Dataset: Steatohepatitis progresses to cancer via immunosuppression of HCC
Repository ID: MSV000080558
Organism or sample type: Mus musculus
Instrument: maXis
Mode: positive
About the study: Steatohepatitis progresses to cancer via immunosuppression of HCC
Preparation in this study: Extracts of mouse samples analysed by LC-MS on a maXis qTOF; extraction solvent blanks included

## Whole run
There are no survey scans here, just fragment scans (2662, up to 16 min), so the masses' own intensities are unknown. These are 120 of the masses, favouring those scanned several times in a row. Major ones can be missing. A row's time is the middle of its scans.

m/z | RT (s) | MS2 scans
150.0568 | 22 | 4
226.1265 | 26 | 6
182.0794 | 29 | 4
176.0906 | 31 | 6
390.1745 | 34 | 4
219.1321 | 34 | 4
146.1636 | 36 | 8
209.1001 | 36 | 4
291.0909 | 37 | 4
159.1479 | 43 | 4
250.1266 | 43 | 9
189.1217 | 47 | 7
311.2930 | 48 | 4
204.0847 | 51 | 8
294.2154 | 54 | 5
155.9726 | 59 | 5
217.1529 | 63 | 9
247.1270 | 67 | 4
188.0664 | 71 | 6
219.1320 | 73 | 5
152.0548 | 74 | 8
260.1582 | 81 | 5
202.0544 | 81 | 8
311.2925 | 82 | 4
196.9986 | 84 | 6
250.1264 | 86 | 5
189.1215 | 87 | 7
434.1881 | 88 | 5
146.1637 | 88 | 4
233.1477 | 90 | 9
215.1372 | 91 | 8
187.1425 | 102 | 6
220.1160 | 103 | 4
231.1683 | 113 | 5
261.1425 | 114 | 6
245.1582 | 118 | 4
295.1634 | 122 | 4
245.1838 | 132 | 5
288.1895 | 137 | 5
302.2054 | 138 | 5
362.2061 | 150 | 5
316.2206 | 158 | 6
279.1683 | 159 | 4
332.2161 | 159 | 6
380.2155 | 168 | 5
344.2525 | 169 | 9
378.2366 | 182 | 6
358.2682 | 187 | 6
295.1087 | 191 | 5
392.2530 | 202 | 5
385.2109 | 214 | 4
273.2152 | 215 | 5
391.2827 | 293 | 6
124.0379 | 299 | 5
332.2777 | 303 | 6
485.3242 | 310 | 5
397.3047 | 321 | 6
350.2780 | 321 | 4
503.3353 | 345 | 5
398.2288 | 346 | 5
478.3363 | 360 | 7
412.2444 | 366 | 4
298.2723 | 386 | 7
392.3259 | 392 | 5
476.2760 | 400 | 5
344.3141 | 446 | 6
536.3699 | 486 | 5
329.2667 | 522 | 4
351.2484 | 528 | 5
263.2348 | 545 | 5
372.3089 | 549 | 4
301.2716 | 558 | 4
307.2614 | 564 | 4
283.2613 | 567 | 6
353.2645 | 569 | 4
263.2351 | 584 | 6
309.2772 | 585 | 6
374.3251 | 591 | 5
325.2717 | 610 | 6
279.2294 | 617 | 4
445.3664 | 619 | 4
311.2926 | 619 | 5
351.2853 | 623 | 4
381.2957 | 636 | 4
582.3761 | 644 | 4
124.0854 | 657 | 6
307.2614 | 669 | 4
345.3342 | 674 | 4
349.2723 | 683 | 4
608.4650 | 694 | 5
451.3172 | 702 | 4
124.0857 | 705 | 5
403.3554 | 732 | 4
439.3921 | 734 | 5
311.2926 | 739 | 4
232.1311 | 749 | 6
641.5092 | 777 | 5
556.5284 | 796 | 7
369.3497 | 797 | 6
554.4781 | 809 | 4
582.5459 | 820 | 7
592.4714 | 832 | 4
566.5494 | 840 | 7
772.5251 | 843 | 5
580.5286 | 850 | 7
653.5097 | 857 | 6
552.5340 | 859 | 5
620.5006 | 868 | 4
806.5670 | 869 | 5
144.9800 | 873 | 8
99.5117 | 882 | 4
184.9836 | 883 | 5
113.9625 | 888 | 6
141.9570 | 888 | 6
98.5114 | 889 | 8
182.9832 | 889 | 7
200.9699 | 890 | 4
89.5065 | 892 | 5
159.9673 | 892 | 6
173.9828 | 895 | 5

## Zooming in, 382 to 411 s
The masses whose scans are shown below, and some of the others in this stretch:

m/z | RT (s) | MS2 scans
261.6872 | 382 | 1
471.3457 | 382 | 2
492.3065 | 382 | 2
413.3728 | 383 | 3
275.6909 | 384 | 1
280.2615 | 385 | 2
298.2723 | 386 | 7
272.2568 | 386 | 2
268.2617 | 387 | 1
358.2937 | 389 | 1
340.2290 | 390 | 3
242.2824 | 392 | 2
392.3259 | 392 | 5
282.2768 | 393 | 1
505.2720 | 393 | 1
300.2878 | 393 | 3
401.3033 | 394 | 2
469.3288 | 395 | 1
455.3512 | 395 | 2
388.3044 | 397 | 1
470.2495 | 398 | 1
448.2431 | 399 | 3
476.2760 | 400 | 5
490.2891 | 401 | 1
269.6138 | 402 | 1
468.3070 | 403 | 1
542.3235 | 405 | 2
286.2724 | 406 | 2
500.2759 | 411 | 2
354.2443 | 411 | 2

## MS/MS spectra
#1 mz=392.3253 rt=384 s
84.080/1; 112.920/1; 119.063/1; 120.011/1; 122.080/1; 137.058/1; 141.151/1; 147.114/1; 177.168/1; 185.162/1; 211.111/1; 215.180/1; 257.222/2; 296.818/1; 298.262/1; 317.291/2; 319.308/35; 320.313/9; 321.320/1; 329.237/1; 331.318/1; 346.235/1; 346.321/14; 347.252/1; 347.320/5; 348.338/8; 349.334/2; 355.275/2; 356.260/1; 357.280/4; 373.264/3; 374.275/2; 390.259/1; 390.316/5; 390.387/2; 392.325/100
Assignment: Likely formula C23H41N3O2 ([M+H]+, ion C23H42N3O2+). Likely class: Carboxylic acids and derivatives.
Ranked candidates for C23H41N3O2 [M+H]+: CCCCCCCCC=CCCCCCCCNC(Cc1cnc[nH]1)C(=O)O (in silico), p=0.09; CCCCCCCCCCCCCCCCC1NC(C(=O)O)Cc2[nH]cnc21 (in silico), p=0.06; not listed, p=0.85
Peak formulas, by exact mass: m/z 317.291 C21H37N2+ (C2H5NO2 lost); m/z 319.308 C21H39N2+ (C2H3NO2 lost); m/z 346.321 C22H40N3+ (CH2O2 lost); m/z 348.338 C22H42N3+ (CO2 lost); m/z 392.325 C23H42N3O2+ precursor

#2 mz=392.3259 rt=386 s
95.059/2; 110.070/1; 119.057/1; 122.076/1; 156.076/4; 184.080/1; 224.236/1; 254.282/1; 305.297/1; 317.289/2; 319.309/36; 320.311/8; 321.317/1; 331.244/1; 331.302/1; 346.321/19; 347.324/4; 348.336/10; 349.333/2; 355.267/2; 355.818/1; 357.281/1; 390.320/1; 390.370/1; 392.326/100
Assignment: Likely formula C23H41N3O2 ([M+H]+, ion C23H42N3O2+). Likely class: Carboxylic acids and derivatives.
Ranked candidates for C23H41N3O2 [M+H]+: CCCCCCCCC=CCCCCCCCNC(Cc1cnc[nH]1)C(=O)O (in silico), p=0.09; CCCCCCCCCCCCCCCCC1NC(C(=O)O)Cc2[nH]cnc21 (in silico), p=0.06; not listed, p=0.85
Peak formulas, by exact mass: m/z 95.059 C5H7N2+; m/z 156.076 C6H10N3O2+; m/z 319.309 C21H39N2+ (C2H3NO2 lost); m/z 346.321 C22H40N3+ (CH2O2 lost); m/z 348.336 C22H42N3+ (CO2 lost); m/z 392.326 C23H42N3O2+ precursor

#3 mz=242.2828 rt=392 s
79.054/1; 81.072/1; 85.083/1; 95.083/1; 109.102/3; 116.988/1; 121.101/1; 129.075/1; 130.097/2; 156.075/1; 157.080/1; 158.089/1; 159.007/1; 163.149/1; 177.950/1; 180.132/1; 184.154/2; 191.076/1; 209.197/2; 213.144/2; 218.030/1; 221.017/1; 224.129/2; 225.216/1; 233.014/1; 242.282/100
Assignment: Tentative composition C16H36N+.

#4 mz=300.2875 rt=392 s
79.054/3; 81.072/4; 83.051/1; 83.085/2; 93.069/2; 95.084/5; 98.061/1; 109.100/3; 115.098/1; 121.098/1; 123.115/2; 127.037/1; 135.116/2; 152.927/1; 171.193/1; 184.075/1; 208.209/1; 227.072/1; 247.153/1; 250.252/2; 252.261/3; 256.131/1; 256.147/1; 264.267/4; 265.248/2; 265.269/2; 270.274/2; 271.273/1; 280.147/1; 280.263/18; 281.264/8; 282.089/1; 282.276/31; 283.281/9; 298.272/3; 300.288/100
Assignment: A weak lead: SPB 18:1;O2, C18H37NO2, [M+H]+.

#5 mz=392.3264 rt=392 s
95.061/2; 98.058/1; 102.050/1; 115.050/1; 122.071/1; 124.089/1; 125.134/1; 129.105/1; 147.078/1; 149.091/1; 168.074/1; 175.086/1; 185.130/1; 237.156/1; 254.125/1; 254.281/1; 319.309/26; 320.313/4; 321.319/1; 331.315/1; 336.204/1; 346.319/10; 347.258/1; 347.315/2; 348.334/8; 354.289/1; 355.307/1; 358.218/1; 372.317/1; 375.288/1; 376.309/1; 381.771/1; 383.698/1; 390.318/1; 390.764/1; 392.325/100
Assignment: Likely formula C23H41N3O2 ([M+H]+, ion C23H42N3O2+). Likely class: Carboxylic acids and derivatives.
Ranked candidates for C23H41N3O2 [M+H]+: CCCCCCCCC=CCCCCCCCNC(Cc1cnc[nH]1)C(=O)O (in silico), p=0.09; CCCCCCCCCCCCCCCCC1NC(C(=O)O)Cc2[nH]cnc21 (in silico), p=0.06; not listed, p=0.85
Peak formulas, by exact mass: m/z 95.061 C5H7N2+; m/z 122.071 C6H8N3+; m/z 168.074 C7H10N3O2+; m/z 319.309 C21H39N2+ (C2H3NO2 lost); m/z 346.319 C22H40N3+ (CH2O2 lost); m/z 348.334 C22H42N3+ (CO2 lost); m/z 392.325 C23H42N3O2+ precursor

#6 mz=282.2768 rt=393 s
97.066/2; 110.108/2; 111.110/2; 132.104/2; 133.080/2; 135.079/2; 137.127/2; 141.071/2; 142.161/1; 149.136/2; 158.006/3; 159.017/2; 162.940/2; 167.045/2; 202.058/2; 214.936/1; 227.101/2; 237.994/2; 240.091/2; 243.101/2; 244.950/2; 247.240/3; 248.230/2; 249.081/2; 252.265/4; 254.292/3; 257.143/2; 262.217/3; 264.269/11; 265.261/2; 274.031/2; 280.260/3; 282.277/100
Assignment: Tentative composition C18H36NO+.

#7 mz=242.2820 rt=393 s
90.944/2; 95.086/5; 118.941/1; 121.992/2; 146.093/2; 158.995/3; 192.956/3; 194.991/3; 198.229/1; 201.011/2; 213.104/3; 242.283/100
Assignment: Tentative composition C16H36N+.

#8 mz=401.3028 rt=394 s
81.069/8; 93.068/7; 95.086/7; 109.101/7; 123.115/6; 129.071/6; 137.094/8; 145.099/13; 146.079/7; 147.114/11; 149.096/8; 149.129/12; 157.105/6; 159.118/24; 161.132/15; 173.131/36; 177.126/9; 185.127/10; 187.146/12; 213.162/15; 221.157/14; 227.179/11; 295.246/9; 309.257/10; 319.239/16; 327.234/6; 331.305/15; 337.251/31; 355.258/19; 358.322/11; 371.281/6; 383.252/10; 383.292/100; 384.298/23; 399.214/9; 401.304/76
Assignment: Ion formula C26H41O3+; adduct and structure open.
Peak formulas, by exact mass: m/z 81.069 C6H9+; m/z 93.068 C7H9+; m/z 95.086 C7H11+; m/z 109.101 C8H13+; m/z 123.115 C9H15+; m/z 137.094 C9H13O+; m/z 145.099 C11H13+; m/z 147.114 C11H15+; m/z 149.096 C10H13O+; m/z 161.132 C12H17+; m/z 173.131 C13H17+; m/z 177.126 C12H17O+; m/z 187.146 C14H19+; m/z 213.162 C16H21+; m/z 227.179 C17H23+; m/z 309.257 C23H33+ (C3H8O3 lost); m/z 319.239 C24H31+; m/z 337.251 C24H33O+; m/z 355.258 C24H35O2+ (C2H6O lost); m/z 383.292 C26H39O2+ (H2O lost); m/z 401.304 C26H41O3+ precursor

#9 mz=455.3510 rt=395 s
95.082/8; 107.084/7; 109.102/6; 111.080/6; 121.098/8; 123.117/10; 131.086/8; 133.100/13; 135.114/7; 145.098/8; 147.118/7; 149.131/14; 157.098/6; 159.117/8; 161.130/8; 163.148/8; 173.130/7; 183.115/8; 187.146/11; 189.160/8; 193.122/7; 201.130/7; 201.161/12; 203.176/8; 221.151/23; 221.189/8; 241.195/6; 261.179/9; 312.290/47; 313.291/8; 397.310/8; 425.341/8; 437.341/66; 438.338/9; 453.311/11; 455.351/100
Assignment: Likely formula C30H46O3 ([M+H]+, ion C30H47O3+). Likely class: Prenol lipids.
Peak formulas, by exact mass: m/z 107.084 C8H11+; m/z 111.080 C7H11O+; m/z 123.117 C9H15+; m/z 131.086 C10H11+; m/z 133.100 C10H13+; m/z 149.131 C11H17+; m/z 159.117 C12H15+; m/z 161.130 C12H17+; m/z 163.148 C12H19+; m/z 173.130 C13H17+; m/z 183.115 C14H15+; m/z 187.146 C14H19+; m/z 189.160 C14H21+; m/z 193.122 C12H17O2+; m/z 201.161 C15H21+; m/z 203.176 C15H23+; m/z 221.151 C14H21O2+; m/z 221.189 C15H25O+; m/z 241.195 C18H25+; m/z 397.310 C27H41O2+ (C3H6O lost); m/z 425.341 C29H45O2+ (CH2O lost); m/z 437.341 C30H45O2+ (H2O lost); m/z 455.351 C30H47O3+ precursor

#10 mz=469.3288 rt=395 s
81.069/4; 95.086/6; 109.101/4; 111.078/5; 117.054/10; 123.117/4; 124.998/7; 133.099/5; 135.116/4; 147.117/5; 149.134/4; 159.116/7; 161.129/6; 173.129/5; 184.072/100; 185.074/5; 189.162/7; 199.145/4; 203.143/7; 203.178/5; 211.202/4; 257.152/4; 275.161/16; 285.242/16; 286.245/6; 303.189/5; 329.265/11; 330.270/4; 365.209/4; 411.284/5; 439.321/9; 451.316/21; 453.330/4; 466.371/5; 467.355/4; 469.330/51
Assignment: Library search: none. Formula candidates: C30H45O4+ 0.86. Under C30H45O4+: assigned ions: 451.316 C30H43O3+, 439.321 C29H43O3+, 411.284 C27H39O3+, 329.265 C19H37O4+, 285.242 C17H33O3+, 275.161 C17H23O3+, 257.152 C17H21O2+, 203.178 C15H23+, 203.143 C14H19O+, 189.162 C14H21+, 161.129 C12H17+, 159.116 C12H15+, 147.117 C11H15+, 135.116 C10H15+, 133.099 C10H13+, 117.054 C5H9O3+, 111.078 C7H11O+, 109.101 C8H13+, 95.086 C7H11+. Mass differences fit H2O to 451.316.

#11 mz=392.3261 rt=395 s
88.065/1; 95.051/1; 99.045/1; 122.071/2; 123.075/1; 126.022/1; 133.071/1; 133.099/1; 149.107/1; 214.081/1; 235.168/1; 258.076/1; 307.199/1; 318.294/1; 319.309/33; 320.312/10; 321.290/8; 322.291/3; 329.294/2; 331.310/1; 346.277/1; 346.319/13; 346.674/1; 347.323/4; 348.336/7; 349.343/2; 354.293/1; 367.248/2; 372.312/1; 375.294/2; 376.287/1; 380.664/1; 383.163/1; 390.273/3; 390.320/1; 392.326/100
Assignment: Likely formula C23H41N3O2 ([M+H]+, ion C23H42N3O2+). Likely class: Carboxylic acids and derivatives.
Ranked candidates for C23H41N3O2 [M+H]+: CCCCCCCCC=CCCCCCCCNC(Cc1cnc[nH]1)C(=O)O (in silico), p=0.09; CCCCCCCCCCCCCCCCC1NC(C(=O)O)Cc2[nH]cnc21 (in silico), p=0.06; not listed, p=0.85
Peak formulas, by exact mass: m/z 122.071 C6H8N3+; m/z 319.309 C21H39N2+ (C2H3NO2 lost); m/z 321.290 C20H37N2O+ (C3H5NO lost); m/z 329.294 C22H37N2+ (CH5NO2 lost); m/z 346.319 C22H40N3+ (CH2O2 lost); m/z 348.336 C22H42N3+ (CO2 lost); m/z 375.294 C23H39N2O2+ (NH3 lost); m/z 392.326 C23H42N3O2+ precursor

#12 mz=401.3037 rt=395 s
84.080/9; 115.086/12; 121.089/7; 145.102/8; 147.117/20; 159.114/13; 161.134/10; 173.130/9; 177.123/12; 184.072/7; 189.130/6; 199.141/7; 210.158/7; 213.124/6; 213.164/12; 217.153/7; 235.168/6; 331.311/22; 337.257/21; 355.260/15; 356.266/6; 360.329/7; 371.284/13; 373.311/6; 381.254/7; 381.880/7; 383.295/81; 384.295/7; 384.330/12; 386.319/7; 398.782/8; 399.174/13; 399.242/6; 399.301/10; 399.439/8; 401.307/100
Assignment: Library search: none. Formula: undetermined. Mass differences fit C2H6O to 355.260. Low-mass fragments fit 115.086 C5H11N2O+, 84.080 C5H10N+.

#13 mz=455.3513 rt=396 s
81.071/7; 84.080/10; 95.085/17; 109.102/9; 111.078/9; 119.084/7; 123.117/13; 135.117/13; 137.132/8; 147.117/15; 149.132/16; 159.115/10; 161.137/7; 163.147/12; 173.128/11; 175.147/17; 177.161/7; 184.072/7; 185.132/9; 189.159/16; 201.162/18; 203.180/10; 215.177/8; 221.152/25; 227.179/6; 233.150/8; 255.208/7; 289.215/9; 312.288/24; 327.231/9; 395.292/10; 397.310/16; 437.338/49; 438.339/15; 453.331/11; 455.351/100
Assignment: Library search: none. Formula: undetermined. Mass differences fit H2O to 437.338. Low-mass fragments fit 149.132 C11H17+, 137.132 C10H17+, 135.117 C10H15+, 123.117 C9H15+, 109.102 C8H13+, 84.080 C5H10N+, 81.071 C6H9+.

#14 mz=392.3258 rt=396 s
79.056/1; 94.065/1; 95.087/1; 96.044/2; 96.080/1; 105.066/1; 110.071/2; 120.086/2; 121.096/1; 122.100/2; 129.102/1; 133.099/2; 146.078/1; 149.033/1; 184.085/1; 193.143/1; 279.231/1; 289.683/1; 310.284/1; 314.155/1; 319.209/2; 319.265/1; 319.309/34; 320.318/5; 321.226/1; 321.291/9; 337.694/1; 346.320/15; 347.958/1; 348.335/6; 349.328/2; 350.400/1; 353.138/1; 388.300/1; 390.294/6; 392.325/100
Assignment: Likely formula C23H41N3O2 ([M+H]+, ion C23H42N3O2+). Likely class: Carboxylic acids and derivatives. A better scan would help confirm this.
Ranked candidates for C23H41N3O2 [M+H]+: CCCCCCCCC=CCCCCCCCNC(Cc1cnc[nH]1)C(=O)O (in silico), p=0.08; CCCCCCCCCCCCCCCCC1NC(C(=O)O)Cc2[nH]cnc21 (in silico), p=0.06; not listed, p=0.86
Peak formulas, by exact mass: m/z 96.044 C5H6NO+; m/z 96.080 C6H10N+; m/z 105.066 C3H9N2O2+; m/z 110.071 C5H8N3+; m/z 133.099 C10H13+; m/z 319.309 C21H39N2+ (C2H3NO2 lost); m/z 321.291 C20H37N2O+ (C3H5NO lost); m/z 346.320 C22H40N3+ (CH2O2 lost); m/z 348.335 C22H42N3+ (CO2 lost); m/z 392.325 C23H42N3O2+ precursor

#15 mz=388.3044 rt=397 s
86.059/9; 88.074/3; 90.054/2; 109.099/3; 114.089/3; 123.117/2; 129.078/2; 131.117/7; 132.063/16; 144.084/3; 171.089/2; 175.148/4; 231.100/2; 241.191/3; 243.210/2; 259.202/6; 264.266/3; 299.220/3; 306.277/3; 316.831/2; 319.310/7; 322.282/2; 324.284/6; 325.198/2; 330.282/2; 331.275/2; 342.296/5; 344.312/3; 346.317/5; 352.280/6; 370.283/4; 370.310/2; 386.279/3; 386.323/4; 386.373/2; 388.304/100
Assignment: Tentative composition C21H42NO5+. Another ion of the same compound would help confirm this.
Peak formulas, by exact mass: m/z 86.059 C4H8NO+; m/z 88.074 C4H10NO+; m/z 90.054 C3H8NO2+; m/z 109.099 C8H13+; m/z 123.117 C9H15+; m/z 132.063 C5H10NO3+; m/z 175.148 C13H19+; m/z 241.191 C18H25+; m/z 243.210 C18H27+; m/z 259.202 C18H27O+; m/z 264.266 C18H34N+; m/z 299.220 C17H31O4+ (C4H11NO lost); m/z 306.277 C20H36NO+; m/z 324.284 C20H38NO2+ (CH2O2 + H2O lost); m/z 342.296 C20H40NO3+ (CH2O2 lost); m/z 344.312 C20H42NO3+ (CO2 lost); m/z 352.280 C21H38NO3+ (2 H2O lost); m/z 388.304 C21H42NO5+ precursor

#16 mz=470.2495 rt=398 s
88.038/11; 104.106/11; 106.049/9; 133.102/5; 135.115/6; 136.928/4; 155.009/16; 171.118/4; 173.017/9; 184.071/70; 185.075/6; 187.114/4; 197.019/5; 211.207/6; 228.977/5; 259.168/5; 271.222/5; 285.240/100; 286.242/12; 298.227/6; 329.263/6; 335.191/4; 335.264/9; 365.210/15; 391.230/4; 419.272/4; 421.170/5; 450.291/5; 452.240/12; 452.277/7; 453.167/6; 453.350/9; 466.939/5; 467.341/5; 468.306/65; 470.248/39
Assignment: Probably LPS 14:0, C20H40NO9P, as [M+H]+.
Peak formulas, by exact mass: m/z 88.038 C3H6NO2+; m/z 104.106 C5H14NO+; m/z 106.049 C3H8NO3+; m/z 135.115 C10H15+; m/z 155.009 C3H8O5P+; m/z 184.071 C5H15NO4P+; m/z 197.019 C5H10O6P+; m/z 259.168 C17H23O2+; m/z 271.222 C16H31O3+; m/z 285.240 C17H33O3+; m/z 329.263 C19H37O4+; m/z 365.210 C17H34O6P+; m/z 452.240 C20H39NO8P+ (H2O lost); m/z 470.248 C20H41NO9P+ precursor

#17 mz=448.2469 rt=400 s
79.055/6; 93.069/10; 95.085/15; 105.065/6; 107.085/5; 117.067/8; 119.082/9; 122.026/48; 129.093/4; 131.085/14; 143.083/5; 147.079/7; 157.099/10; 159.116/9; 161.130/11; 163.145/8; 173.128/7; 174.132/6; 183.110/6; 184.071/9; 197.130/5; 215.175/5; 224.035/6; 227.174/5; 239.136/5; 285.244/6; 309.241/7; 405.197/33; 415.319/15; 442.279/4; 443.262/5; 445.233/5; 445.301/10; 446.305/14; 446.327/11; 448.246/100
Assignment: Tentative composition C25H38NO4S+. A better scan would help confirm this.
Peak formulas, by exact mass: m/z 79.055 C6H7+; m/z 93.069 C7H9+; m/z 95.085 C7H11+; m/z 107.085 C8H11+; m/z 117.067 C9H9+; m/z 122.026 C3H8NO2S+; m/z 131.085 C10H11+; m/z 143.083 C11H11+; m/z 147.079 C10H11O+; m/z 157.099 C12H13+; m/z 159.116 C12H15+; m/z 161.130 C12H17+; m/z 163.145 C12H19+; m/z 197.130 C15H17+; m/z 224.035 C10H10NO3S+; m/z 309.241 C19H33O3+; m/z 448.246 C25H38NO4S+ precursor

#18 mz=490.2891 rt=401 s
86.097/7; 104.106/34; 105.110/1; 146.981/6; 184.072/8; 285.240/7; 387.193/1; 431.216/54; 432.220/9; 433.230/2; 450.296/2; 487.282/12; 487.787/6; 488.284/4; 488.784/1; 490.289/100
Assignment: Level 3: C22H46NO7P | [M+Na]+ | LPC 14:0 or isomer. Compound class: lysophosphatidylcholine.
Peak formulas, by exact mass: m/z 86.097 C5H12N+; m/z 104.106 C5H14NO+; m/z 146.981 C2H5NaO4P+; m/z 285.240 C17H33O3+; m/z 431.216 C19H37NaO7P+ (C3H9N lost); m/z 490.289 C22H46NNaO7P+ precursor

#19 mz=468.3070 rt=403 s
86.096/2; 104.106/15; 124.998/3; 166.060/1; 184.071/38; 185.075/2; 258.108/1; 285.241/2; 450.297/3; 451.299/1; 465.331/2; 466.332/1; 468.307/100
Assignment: Elutes with scan 18, and together they fit one molecule, C22H46NO7P, as [M+Na]+ there and [M+H]+ here. LPC 14:0, C22H46NO7P, [M+H]+; lysophosphatidylcholine by its class-specific fragments.
Peak formulas, by exact mass: m/z 86.096 C5H12N+; m/z 104.106 C5H14NO+; m/z 124.998 C2H6O4P+; m/z 184.071 C5H15NO4P+; m/z 285.241 C17H33O3+; m/z 450.297 C22H45NO6P+ (H2O lost); m/z 468.307 C22H47NO7P+ precursor

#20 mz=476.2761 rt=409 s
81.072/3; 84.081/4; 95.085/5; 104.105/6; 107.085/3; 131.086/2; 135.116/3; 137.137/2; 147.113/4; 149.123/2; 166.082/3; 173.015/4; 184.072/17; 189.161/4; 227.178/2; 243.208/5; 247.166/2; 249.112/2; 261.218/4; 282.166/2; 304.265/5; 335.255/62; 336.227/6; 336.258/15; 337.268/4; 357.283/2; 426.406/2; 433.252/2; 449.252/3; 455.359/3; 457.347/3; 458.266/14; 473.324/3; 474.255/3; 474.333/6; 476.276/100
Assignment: Tentative composition C23H43NO7P+. Likely class: Glycerophospholipids.
Peak formulas, by exact mass: m/z 84.081 C5H10N+; m/z 95.085 C7H11+; m/z 104.105 C5H14NO+; m/z 107.085 C8H11+; m/z 135.116 C10H15+; m/z 189.161 C14H21+; m/z 243.208 C18H27+; m/z 261.218 C18H29O+; m/z 335.255 C21H35O3+; m/z 336.227 C16H35NO4P+; m/z 337.268 C21H37O3+; m/z 458.266 C23H41NO6P+ (H2O lost); m/z 476.276 C23H43NO7P+ precursor

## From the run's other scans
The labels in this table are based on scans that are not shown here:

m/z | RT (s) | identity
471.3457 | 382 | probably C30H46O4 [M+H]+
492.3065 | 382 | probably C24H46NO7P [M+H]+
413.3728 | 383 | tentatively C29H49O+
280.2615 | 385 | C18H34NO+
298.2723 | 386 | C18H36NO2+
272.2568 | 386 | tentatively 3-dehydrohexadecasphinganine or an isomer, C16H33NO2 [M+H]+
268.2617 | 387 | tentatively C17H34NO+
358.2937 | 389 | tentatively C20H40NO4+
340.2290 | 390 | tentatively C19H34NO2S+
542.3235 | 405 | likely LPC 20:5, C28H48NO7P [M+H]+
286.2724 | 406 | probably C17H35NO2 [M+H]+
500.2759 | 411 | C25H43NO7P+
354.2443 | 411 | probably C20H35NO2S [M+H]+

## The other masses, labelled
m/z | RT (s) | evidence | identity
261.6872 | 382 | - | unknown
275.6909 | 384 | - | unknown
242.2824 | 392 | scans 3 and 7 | tentatively C16H36N+
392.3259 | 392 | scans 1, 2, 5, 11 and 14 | probably C23H41N3O2 [M+H]+
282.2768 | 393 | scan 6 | tentatively C18H36NO+
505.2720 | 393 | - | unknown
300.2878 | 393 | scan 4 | tentatively SPB 18:1;O2, C18H37NO2 [M+H]+
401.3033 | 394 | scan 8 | C26H41O3+
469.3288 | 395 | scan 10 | unknown
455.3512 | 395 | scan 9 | probably C30H46O3 [M+H]+
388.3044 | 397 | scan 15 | tentatively C21H42NO5+
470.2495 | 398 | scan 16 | likely LPS 14:0, C20H40NO9P [M+H]+
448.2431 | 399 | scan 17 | tentatively C25H38NO4S+
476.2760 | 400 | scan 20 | tentatively C23H43NO7P+
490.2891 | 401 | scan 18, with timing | probably [M+Na]+ of the molecule that gives 468.3070 (LPC 14:0)
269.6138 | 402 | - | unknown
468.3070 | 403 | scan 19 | LPC 14:0, C22H46NO7P [M+H]+

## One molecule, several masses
- At 403 s, 2 masses probably come from one molecule, LPC 14:0 (C22H46NO7P): 468.3070 [M+H]+ and 490.2891 [M+Na]+.